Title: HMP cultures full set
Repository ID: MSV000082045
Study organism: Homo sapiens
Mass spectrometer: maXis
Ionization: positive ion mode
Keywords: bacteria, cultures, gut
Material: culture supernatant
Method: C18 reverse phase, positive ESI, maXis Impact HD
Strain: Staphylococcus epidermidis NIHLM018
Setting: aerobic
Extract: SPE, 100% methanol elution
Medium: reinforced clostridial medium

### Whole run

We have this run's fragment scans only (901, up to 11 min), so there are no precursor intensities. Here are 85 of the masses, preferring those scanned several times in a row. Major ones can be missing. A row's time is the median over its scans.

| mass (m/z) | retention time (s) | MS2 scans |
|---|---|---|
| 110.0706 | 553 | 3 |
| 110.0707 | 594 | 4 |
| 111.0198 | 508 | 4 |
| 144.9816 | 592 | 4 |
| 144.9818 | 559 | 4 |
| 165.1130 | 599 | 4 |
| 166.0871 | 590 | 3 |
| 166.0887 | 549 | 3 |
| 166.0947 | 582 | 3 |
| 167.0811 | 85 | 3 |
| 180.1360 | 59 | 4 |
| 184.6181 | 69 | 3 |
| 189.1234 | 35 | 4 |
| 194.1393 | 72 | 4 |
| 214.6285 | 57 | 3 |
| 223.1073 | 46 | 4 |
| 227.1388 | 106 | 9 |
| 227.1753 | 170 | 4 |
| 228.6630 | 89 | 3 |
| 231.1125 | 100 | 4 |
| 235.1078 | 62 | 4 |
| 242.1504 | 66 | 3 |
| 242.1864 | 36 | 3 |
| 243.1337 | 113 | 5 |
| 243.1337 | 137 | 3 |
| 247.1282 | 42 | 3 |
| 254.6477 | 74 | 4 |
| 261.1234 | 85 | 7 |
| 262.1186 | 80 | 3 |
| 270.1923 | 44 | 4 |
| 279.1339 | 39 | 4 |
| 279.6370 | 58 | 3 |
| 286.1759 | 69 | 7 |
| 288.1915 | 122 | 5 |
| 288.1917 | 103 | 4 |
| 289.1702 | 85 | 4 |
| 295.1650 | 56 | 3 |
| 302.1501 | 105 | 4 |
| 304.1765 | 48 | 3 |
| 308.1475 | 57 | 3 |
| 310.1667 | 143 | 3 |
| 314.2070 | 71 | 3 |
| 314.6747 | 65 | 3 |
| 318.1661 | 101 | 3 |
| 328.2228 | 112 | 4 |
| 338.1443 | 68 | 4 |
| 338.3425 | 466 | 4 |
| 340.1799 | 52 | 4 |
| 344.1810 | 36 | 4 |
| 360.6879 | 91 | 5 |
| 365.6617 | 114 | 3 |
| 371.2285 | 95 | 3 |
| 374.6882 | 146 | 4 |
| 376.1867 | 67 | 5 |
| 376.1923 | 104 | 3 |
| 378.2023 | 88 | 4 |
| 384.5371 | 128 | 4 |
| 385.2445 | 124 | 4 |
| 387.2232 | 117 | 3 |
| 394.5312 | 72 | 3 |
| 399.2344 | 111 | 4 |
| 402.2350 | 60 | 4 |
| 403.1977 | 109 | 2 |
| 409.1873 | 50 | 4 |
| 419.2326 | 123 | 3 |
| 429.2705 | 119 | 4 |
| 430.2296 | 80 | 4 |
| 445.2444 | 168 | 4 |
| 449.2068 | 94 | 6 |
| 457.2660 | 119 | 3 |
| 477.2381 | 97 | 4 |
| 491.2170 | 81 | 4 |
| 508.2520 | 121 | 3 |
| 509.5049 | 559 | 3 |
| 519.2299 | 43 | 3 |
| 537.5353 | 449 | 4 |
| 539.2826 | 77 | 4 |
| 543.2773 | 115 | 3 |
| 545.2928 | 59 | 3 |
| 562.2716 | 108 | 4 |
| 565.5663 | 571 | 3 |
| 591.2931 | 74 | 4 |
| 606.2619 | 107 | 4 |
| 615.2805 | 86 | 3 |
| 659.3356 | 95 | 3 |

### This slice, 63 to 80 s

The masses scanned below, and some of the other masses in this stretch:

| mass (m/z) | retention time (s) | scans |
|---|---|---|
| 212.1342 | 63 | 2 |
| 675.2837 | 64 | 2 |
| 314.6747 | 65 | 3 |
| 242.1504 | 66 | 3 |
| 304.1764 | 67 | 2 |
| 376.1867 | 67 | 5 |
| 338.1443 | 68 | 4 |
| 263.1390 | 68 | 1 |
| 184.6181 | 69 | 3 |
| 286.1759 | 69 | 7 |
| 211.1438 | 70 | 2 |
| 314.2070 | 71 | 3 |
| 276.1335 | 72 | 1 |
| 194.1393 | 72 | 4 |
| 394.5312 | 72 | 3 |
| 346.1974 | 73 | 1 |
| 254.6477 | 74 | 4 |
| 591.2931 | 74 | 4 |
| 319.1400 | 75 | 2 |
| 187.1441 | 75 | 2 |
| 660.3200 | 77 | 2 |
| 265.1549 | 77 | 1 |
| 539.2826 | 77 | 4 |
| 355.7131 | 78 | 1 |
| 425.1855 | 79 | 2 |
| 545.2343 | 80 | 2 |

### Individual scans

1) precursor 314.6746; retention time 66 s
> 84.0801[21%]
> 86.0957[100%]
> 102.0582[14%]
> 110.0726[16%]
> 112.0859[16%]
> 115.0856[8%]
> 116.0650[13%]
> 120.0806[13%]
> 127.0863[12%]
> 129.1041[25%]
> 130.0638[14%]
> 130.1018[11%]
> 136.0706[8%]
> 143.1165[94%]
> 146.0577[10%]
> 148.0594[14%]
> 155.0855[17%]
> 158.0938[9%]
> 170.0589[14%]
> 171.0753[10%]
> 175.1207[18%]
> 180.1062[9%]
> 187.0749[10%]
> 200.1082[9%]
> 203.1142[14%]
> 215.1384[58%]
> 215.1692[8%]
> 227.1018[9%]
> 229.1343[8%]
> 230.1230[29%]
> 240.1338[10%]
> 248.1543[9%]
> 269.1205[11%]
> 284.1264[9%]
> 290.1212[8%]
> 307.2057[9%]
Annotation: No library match. No formula scored well. Low-mass fragments fit 86.0957 C5H12N+, 84.0801 C5H10N+. Possible markers: 86.0957 (leucine or isoleucine immonium), 84.0801 (lysine or pipecolate immonium).

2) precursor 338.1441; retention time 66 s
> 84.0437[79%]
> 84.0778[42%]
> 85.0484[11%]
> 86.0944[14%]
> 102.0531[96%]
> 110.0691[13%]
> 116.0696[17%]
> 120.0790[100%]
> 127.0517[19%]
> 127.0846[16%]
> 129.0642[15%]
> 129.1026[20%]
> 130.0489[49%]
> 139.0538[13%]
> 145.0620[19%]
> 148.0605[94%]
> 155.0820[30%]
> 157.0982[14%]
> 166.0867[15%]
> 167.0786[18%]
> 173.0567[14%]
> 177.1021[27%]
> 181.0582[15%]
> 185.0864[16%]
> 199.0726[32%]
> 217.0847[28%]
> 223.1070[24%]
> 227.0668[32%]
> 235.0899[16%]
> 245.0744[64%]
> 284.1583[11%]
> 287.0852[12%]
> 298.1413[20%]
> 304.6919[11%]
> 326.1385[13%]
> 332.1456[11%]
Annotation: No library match. No formula scored well. Low-mass fragments fit 166.0867 C9H12NO2+, 130.0489 C5H8NO3+, 116.0696 C5H10NO2+, 84.0437 C4H6NO+. Possible markers: 84.0437 (glutamate or glutamine fragment).

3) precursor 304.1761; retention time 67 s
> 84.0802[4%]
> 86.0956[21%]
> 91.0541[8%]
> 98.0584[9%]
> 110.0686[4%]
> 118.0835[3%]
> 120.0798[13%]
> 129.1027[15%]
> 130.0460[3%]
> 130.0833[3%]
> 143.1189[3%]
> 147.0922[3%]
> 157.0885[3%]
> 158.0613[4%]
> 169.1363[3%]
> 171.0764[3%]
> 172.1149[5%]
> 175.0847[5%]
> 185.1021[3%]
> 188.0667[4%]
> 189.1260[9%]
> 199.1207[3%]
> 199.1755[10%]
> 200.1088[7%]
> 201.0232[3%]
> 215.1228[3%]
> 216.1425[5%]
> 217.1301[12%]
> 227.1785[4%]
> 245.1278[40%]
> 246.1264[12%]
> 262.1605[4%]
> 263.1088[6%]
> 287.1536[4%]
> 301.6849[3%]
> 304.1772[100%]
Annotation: Ion C15H22N5O2+, likely [M+H]+ of C15H21N5O2; structure open.
Chance of each structure for C15H21N5O2 [M+H]+: N=C(N)NCCCC1NC(=O)C(Cc2ccccc2)NC1=O 0.41; none of these 0.59
Peaks: m/z 84.0802 C5H10N+; m/z 86.0956 C5H12N+; m/z 91.0541 C7H7+; m/z 147.0922 C9H11N2+; m/z 185.1021 C7H13N4O2+; m/z 199.1207 C13H15N2+; m/z 217.1301 C11H15N5+•; m/z 245.1278 C14H17N2O2+ loss of CH5N3; m/z 304.1772 precursor

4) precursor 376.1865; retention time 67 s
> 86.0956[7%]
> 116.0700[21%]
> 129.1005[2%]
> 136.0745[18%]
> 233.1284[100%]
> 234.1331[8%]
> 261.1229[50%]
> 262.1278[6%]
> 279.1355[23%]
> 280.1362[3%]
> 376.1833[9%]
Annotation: Likely Pro-Tyr-Pro, O=C(NC(Cc1ccc(O)cc1)C(=O)N1CCCC1C(=O)O)C1CCCN1 or a close isomer (C19H25N3O5, [M+H]+).
Peaks: m/z 86.0956 C5H12N+; m/z 116.0700 C5H10NO2+; m/z 136.0745 C8H10NO+; m/z 233.1284 C13H17N2O2+; m/z 261.1229 C14H17N2O3+; m/z 279.1355 C17H17N3O+•; m/z 376.1833 precursor

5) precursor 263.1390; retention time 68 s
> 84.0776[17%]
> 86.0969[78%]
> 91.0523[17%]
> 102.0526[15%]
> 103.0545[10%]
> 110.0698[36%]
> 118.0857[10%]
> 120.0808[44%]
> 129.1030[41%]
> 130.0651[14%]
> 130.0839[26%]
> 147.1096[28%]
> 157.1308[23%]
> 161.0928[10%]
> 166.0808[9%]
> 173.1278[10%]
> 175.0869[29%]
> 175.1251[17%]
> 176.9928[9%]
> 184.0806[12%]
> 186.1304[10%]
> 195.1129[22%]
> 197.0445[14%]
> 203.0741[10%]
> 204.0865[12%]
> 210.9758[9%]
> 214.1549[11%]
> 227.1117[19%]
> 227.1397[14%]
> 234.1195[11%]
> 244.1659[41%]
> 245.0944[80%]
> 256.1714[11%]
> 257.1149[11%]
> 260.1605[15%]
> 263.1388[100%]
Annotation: Ion formula probably C14H19N2O3+. A better scan would help confirm this.

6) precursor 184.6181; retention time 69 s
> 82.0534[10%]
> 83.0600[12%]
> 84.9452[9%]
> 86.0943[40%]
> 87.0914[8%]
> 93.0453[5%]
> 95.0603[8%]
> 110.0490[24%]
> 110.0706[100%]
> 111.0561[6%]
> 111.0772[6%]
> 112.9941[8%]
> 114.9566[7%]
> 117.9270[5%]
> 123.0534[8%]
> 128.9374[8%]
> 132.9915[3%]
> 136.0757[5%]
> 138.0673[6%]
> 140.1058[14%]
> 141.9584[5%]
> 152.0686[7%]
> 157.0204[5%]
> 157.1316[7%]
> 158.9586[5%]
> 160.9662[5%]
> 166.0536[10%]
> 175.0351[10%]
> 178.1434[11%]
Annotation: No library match. No formula scored well.

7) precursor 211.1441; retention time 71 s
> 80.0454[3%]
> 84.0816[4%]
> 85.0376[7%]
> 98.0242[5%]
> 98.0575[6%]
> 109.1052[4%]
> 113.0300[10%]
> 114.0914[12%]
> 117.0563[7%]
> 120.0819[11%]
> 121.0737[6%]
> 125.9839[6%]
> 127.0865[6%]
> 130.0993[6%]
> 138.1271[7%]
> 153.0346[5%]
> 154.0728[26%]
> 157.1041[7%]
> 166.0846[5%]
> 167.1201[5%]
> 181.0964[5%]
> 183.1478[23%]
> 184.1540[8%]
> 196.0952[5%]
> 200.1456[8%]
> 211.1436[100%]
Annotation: Likely Cyclo(proline-leucine), CC(C)CC1NC(=O)C2CCCN2C1=O or a close isomer (C11H18N2O2, [M+H]+).
Chance of each structure for C11H18N2O2 [M+H]+: Cyclo(proline-leucine), CC(C)CC1NC(=O)C2CCCN2C1=O 0.28; none of these 0.72
Peaks: m/z 84.0816 C5H10N+; m/z 98.0242 C4H4NO2+; m/z 114.0914 C6H12NO+ loss of C5H7NO; m/z 117.0563 C8H7N+•; m/z 127.0865 C6H11N2O+ loss of C5H8O; m/z 138.1271 C9H16N+ loss of C2H3NO2; m/z 154.0728 C7H10N2O2+•; m/z 166.0846 C9H12NO2+ loss of C2H7N; m/z 181.0964 C9H13N2O2+ loss of C2H6; m/z 183.1478 C10H19N2O+ loss of CO; m/z 211.1436 precursor

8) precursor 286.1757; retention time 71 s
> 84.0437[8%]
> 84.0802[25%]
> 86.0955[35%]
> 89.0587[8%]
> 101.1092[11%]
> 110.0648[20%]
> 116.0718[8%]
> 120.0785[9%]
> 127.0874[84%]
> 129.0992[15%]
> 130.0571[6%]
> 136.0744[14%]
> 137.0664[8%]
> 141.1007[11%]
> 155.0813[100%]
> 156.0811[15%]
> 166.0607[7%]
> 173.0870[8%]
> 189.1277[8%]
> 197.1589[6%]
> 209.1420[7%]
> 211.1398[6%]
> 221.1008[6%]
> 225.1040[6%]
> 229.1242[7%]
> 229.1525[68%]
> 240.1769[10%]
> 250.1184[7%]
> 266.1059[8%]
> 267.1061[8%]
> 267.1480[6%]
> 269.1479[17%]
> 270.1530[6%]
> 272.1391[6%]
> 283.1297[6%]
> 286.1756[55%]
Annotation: Ion C13H24N3O4+, likely [M+H]+ of C13H23N3O4; structure open.
Chance of each structure for C13H23N3O4 [M+H]+: Gly-Pro-Leu, CC(C)CC(NC(=O)C1CCCN1C(=O)CN)C(=O)O 0.14; Gly-Pro-Ile, CCC(C)C(NC(=O)C1CCCN1C(=O)CN)C(=O)O 0.09; none of these 0.77
Peaks: m/z 84.0437 C4H6NO+; m/z 84.0802 C5H10N+; m/z 86.0955 C5H12N+; m/z 89.0587 C4H9O2+; m/z 136.0744 C8H10NO+; m/z 141.1007 C7H13N2O+; m/z 155.0813 C7H11N2O2+; m/z 156.0811 C11H10N+; m/z 229.1525 C11H21N2O3+ loss of C2H3NO; m/z 269.1479 C13H21N2O4+ loss of NH3; m/z 286.1756 precursor

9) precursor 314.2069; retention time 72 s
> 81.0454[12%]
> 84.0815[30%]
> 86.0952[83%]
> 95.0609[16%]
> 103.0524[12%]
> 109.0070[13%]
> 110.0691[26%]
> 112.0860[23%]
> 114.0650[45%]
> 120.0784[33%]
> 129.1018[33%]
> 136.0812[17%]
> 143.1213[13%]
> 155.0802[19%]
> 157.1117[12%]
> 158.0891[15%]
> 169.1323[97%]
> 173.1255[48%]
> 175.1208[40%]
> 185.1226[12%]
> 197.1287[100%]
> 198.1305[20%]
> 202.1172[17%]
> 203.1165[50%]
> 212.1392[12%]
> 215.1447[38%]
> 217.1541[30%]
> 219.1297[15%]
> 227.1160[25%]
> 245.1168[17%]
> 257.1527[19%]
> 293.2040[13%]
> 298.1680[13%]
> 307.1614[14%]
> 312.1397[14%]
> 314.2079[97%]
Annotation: Ion formula probably C15H28N3O4+.
Peaks: m/z 81.0454 C4H5N2+; m/z 84.0815 C5H10N+; m/z 86.0952 C5H12N+; m/z 95.0609 C5H7N2+; m/z 112.0860 C5H10N3+; m/z 114.0650 C4H8N3O+; m/z 155.0802 C7H11N2O2+; m/z 169.1323 C9H17N2O+; m/z 197.1287 C10H17N2O2+; m/z 202.1172 C8H16N3O3+; m/z 203.1165 C12H15N2O+; m/z 212.1392 C10H18N3O2+; m/z 217.1541 C10H21N2O3+ loss of C5H7NO; m/z 227.1160 C11H17NO4+•; m/z 314.2079 precursor

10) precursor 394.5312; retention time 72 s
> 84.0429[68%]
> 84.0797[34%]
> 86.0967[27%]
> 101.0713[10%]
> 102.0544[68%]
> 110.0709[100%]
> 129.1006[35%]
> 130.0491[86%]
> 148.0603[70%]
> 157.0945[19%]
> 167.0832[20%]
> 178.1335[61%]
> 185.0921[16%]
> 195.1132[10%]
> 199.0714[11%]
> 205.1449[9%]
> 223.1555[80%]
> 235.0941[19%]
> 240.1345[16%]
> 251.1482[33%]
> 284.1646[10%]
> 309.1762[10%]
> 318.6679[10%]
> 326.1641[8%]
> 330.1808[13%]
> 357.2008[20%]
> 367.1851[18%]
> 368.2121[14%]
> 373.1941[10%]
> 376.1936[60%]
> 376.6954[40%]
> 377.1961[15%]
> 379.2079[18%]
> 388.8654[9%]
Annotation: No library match. No formula scored well. Low-mass fragments fit 130.0491 C5H8NO3+, 102.0544 C4H8NO2+, 101.0713 C4H9N2O+, 86.0967 C5H12N+, 84.0797 C5H10N+. Possible markers: 86.0967 (leucine or isoleucine immonium), 84.0797 (lysine or pipecolate immonium).

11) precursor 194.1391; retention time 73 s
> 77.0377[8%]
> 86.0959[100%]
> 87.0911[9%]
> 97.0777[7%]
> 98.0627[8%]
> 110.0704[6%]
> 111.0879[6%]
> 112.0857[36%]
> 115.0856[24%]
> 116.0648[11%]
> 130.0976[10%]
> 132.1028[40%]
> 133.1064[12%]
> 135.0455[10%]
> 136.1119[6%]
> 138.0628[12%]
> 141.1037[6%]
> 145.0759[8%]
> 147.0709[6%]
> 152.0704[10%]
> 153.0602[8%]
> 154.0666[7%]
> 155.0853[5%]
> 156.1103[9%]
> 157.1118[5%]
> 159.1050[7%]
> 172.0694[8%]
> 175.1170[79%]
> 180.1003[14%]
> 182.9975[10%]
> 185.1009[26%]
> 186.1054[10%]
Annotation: Ion formula probably C8H20NO4+. A better scan would help confirm this. Much of the strong signal is not assigned to this ion.

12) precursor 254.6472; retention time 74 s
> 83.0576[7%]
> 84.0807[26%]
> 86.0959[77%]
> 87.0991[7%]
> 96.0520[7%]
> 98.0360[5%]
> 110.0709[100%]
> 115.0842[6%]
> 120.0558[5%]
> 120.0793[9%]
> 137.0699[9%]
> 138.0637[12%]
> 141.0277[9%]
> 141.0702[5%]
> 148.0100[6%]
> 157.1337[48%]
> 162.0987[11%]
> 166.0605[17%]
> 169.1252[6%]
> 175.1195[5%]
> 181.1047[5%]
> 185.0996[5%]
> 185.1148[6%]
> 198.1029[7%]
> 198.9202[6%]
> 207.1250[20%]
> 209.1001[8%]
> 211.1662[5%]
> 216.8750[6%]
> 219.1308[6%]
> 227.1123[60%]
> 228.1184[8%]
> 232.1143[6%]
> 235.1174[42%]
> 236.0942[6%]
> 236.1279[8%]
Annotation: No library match. No formula scored well.

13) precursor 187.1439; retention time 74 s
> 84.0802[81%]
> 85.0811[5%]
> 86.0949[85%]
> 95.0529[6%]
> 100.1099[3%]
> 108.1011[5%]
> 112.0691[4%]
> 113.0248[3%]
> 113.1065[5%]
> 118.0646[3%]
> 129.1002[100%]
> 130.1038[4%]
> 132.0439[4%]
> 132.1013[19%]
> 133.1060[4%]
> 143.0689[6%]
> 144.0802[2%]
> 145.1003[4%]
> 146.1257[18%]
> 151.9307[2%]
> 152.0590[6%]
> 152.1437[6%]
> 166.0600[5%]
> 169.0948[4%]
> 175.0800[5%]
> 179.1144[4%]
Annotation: Ion C9H19N2O2+, likely [M+H]+ of C9H18N2O2; structure open. A better scan would help confirm this.
Peaks: m/z 84.0802 C5H10N+; m/z 86.0949 C5H12N+; m/z 113.1065 C6H13N2+ loss of C3H6O2; m/z 132.1013 C6H14NO2+ loss of C3H5N

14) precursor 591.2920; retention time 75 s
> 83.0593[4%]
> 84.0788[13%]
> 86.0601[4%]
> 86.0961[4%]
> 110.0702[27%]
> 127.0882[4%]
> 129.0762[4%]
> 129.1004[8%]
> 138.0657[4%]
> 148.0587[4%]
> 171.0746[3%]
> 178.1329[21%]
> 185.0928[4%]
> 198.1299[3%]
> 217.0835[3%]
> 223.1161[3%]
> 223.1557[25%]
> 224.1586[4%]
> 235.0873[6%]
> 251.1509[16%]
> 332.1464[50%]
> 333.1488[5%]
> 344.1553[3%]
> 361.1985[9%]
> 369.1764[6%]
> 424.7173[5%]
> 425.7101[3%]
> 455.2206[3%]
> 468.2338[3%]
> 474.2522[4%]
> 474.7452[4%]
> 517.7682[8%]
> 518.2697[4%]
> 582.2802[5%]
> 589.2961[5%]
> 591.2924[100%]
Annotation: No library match. No formula scored well. Low-mass fragments fit 86.0961 C5H12N+, 86.0601 C4H8NO+.

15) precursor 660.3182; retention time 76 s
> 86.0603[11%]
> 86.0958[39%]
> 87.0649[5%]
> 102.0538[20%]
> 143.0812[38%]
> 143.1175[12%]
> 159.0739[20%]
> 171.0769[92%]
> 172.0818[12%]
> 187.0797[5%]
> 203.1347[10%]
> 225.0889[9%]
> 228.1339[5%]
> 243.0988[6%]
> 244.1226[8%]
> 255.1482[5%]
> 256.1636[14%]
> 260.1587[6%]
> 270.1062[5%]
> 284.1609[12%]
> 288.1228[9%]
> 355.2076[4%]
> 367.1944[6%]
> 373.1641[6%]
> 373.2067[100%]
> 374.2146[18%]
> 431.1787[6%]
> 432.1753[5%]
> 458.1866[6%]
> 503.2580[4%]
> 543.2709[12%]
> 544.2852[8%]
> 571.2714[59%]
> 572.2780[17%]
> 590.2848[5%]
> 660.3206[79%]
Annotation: Ion formula probably C27H46N7O12+.
Peaks: m/z 86.0603 C4H8NO+; m/z 86.0958 C5H12N+; m/z 102.0538 C4H8NO2+; m/z 143.0812 C6H11N2O2+; m/z 143.1175 C7H15N2O+; m/z 171.0769 C7H11N2O3+; m/z 228.1339 C10H18N3O3+; m/z 244.1226 C5H18N5O6+; m/z 255.1482 C16H19N2O+; m/z 256.1636 C12H22N3O3+; m/z 270.1062 C11H16N3O5+; m/z 431.1787 C17H27N4O9+; m/z 458.1866 C18H28N5O9+; m/z 571.2714 C24H39N6O10+ loss of C3H7NO2; m/z 660.3206 precursor

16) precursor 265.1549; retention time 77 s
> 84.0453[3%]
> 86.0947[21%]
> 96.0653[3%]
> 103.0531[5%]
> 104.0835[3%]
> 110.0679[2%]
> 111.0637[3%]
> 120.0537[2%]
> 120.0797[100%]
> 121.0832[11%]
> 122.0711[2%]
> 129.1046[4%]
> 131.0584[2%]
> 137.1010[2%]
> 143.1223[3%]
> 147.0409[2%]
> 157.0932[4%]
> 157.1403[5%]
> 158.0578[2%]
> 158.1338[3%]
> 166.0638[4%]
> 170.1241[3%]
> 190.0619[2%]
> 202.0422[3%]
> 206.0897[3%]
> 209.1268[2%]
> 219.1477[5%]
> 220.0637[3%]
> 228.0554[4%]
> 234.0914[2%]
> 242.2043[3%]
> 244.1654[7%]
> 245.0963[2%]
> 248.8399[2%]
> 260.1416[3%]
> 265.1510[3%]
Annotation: Ion C14H21N2O3+, likely [M+H]+ of C14H20N2O3; structure open. A better scan would help confirm this.
Chance of each structure for C14H20N2O3 [M+H]+: Phenylalanylvaline, CC(C)C(NC(=O)C(N)Cc1ccccc1)C(=O)O 0.13; none of these 0.87
Peaks: m/z 103.0531 C8H7+; m/z 219.1477 C13H19N2O+ loss of CH2O2; m/z 265.1510 precursor

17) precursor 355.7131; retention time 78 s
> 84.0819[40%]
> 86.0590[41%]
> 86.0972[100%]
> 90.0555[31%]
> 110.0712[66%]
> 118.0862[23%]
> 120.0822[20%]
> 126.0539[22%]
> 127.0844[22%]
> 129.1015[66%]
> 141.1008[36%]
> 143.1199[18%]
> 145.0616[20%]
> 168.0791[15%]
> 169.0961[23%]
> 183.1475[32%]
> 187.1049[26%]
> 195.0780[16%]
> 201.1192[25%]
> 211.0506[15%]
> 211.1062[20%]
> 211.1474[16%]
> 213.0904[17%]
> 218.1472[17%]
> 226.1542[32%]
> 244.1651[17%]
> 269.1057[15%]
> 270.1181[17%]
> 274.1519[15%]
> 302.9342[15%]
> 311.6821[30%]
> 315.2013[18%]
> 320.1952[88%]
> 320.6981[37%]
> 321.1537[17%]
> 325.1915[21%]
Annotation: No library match. No formula scored well. Low-mass fragments fit 118.0862 C5H12NO2+, 90.0555 C3H8NO2+, 86.0972 C5H12N+, 86.0590 C4H8NO+. Possible markers: 86.0972 (leucine or isoleucine immonium).

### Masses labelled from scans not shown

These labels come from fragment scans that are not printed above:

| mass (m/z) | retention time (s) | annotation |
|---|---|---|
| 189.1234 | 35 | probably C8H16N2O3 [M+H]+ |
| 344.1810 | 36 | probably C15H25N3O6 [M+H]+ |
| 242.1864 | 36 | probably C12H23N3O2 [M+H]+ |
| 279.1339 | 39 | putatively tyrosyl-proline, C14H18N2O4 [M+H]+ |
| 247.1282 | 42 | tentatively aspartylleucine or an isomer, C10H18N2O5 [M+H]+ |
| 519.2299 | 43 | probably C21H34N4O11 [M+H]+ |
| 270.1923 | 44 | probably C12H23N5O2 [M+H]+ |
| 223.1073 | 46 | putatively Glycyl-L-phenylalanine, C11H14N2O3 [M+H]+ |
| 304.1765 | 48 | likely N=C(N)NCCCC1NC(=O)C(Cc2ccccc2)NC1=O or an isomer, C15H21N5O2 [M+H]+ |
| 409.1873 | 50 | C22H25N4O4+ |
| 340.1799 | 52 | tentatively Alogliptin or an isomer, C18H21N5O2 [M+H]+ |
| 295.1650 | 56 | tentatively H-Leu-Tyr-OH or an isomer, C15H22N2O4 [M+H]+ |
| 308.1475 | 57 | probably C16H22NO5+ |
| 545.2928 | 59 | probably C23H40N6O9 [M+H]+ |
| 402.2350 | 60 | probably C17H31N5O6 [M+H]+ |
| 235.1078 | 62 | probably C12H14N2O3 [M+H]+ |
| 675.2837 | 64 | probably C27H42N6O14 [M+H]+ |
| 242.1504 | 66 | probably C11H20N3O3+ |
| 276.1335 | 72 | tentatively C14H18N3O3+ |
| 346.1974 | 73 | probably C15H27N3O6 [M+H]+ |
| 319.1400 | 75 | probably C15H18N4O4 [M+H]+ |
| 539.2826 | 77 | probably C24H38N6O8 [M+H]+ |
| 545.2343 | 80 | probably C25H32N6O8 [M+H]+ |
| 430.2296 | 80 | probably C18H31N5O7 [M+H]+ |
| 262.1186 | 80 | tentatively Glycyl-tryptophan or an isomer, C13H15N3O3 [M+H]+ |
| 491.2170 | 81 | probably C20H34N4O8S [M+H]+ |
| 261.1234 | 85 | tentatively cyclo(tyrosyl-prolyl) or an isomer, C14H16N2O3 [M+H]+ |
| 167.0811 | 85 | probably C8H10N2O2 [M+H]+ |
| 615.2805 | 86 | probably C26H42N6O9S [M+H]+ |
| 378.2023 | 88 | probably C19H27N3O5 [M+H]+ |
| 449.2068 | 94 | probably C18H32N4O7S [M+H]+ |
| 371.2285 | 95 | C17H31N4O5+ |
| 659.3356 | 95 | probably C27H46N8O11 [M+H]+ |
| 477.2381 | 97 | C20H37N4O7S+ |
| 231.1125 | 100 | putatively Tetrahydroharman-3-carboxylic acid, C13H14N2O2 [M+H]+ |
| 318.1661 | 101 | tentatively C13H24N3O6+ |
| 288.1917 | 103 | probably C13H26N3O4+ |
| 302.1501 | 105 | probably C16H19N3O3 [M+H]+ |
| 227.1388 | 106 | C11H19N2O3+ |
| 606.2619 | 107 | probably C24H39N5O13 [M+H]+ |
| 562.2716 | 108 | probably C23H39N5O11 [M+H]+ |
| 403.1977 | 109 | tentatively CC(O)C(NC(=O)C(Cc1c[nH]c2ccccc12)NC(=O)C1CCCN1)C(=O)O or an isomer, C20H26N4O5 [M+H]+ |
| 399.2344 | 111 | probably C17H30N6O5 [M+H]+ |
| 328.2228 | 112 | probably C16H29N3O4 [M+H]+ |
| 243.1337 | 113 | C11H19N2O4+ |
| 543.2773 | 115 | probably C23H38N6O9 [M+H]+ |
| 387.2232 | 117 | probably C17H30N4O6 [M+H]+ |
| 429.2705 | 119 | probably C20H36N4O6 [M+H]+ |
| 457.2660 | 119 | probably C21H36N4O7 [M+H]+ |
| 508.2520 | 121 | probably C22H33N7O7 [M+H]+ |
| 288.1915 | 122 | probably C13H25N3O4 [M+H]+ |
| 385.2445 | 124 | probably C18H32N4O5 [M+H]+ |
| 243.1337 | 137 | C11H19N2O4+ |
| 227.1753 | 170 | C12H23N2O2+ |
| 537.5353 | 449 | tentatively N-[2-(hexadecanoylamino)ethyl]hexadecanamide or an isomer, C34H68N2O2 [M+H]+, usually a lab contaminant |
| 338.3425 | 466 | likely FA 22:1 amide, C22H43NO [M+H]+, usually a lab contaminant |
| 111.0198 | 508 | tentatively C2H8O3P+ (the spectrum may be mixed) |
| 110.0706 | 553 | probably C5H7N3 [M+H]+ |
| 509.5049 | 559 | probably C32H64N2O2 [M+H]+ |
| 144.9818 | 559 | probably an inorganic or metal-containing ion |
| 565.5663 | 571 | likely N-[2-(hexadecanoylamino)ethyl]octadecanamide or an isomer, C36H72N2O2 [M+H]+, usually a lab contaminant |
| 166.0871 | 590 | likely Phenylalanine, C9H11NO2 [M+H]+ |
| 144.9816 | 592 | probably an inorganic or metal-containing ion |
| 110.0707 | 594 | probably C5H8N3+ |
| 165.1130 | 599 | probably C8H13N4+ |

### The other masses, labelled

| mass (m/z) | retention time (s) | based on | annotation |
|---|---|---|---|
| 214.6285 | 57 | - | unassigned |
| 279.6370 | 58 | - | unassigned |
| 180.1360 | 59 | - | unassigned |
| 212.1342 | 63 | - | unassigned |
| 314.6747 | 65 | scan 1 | unassigned |
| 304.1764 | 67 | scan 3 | probably C15H21N5O2 [M+H]+ |
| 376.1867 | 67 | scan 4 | likely Pro-Tyr-Pro or an isomer, C19H25N3O5 [M+H]+ |
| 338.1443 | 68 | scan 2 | unassigned |
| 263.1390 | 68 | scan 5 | tentatively C14H19N2O3+ |
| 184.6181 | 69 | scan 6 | unassigned |
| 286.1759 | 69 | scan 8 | probably C13H23N3O4 [M+H]+ |
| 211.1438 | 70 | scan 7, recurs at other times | likely Cyclo(proline-leucine) or an isomer, C11H18N2O2 [M+H]+ (perhaps background, or a peak's tail) |
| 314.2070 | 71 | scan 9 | tentatively C15H28N3O4+ |
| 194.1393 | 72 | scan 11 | tentatively C8H20NO4+ (the spectrum may be mixed) |
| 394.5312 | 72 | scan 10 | unassigned |
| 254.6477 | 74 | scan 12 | unassigned |
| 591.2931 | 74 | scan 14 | unassigned |
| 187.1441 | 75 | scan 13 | probably C9H18N2O2 [M+H]+ |
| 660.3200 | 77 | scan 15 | tentatively C27H46N7O12+ |
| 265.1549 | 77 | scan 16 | probably C14H20N2O3 [M+H]+ |
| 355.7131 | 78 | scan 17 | unassigned |
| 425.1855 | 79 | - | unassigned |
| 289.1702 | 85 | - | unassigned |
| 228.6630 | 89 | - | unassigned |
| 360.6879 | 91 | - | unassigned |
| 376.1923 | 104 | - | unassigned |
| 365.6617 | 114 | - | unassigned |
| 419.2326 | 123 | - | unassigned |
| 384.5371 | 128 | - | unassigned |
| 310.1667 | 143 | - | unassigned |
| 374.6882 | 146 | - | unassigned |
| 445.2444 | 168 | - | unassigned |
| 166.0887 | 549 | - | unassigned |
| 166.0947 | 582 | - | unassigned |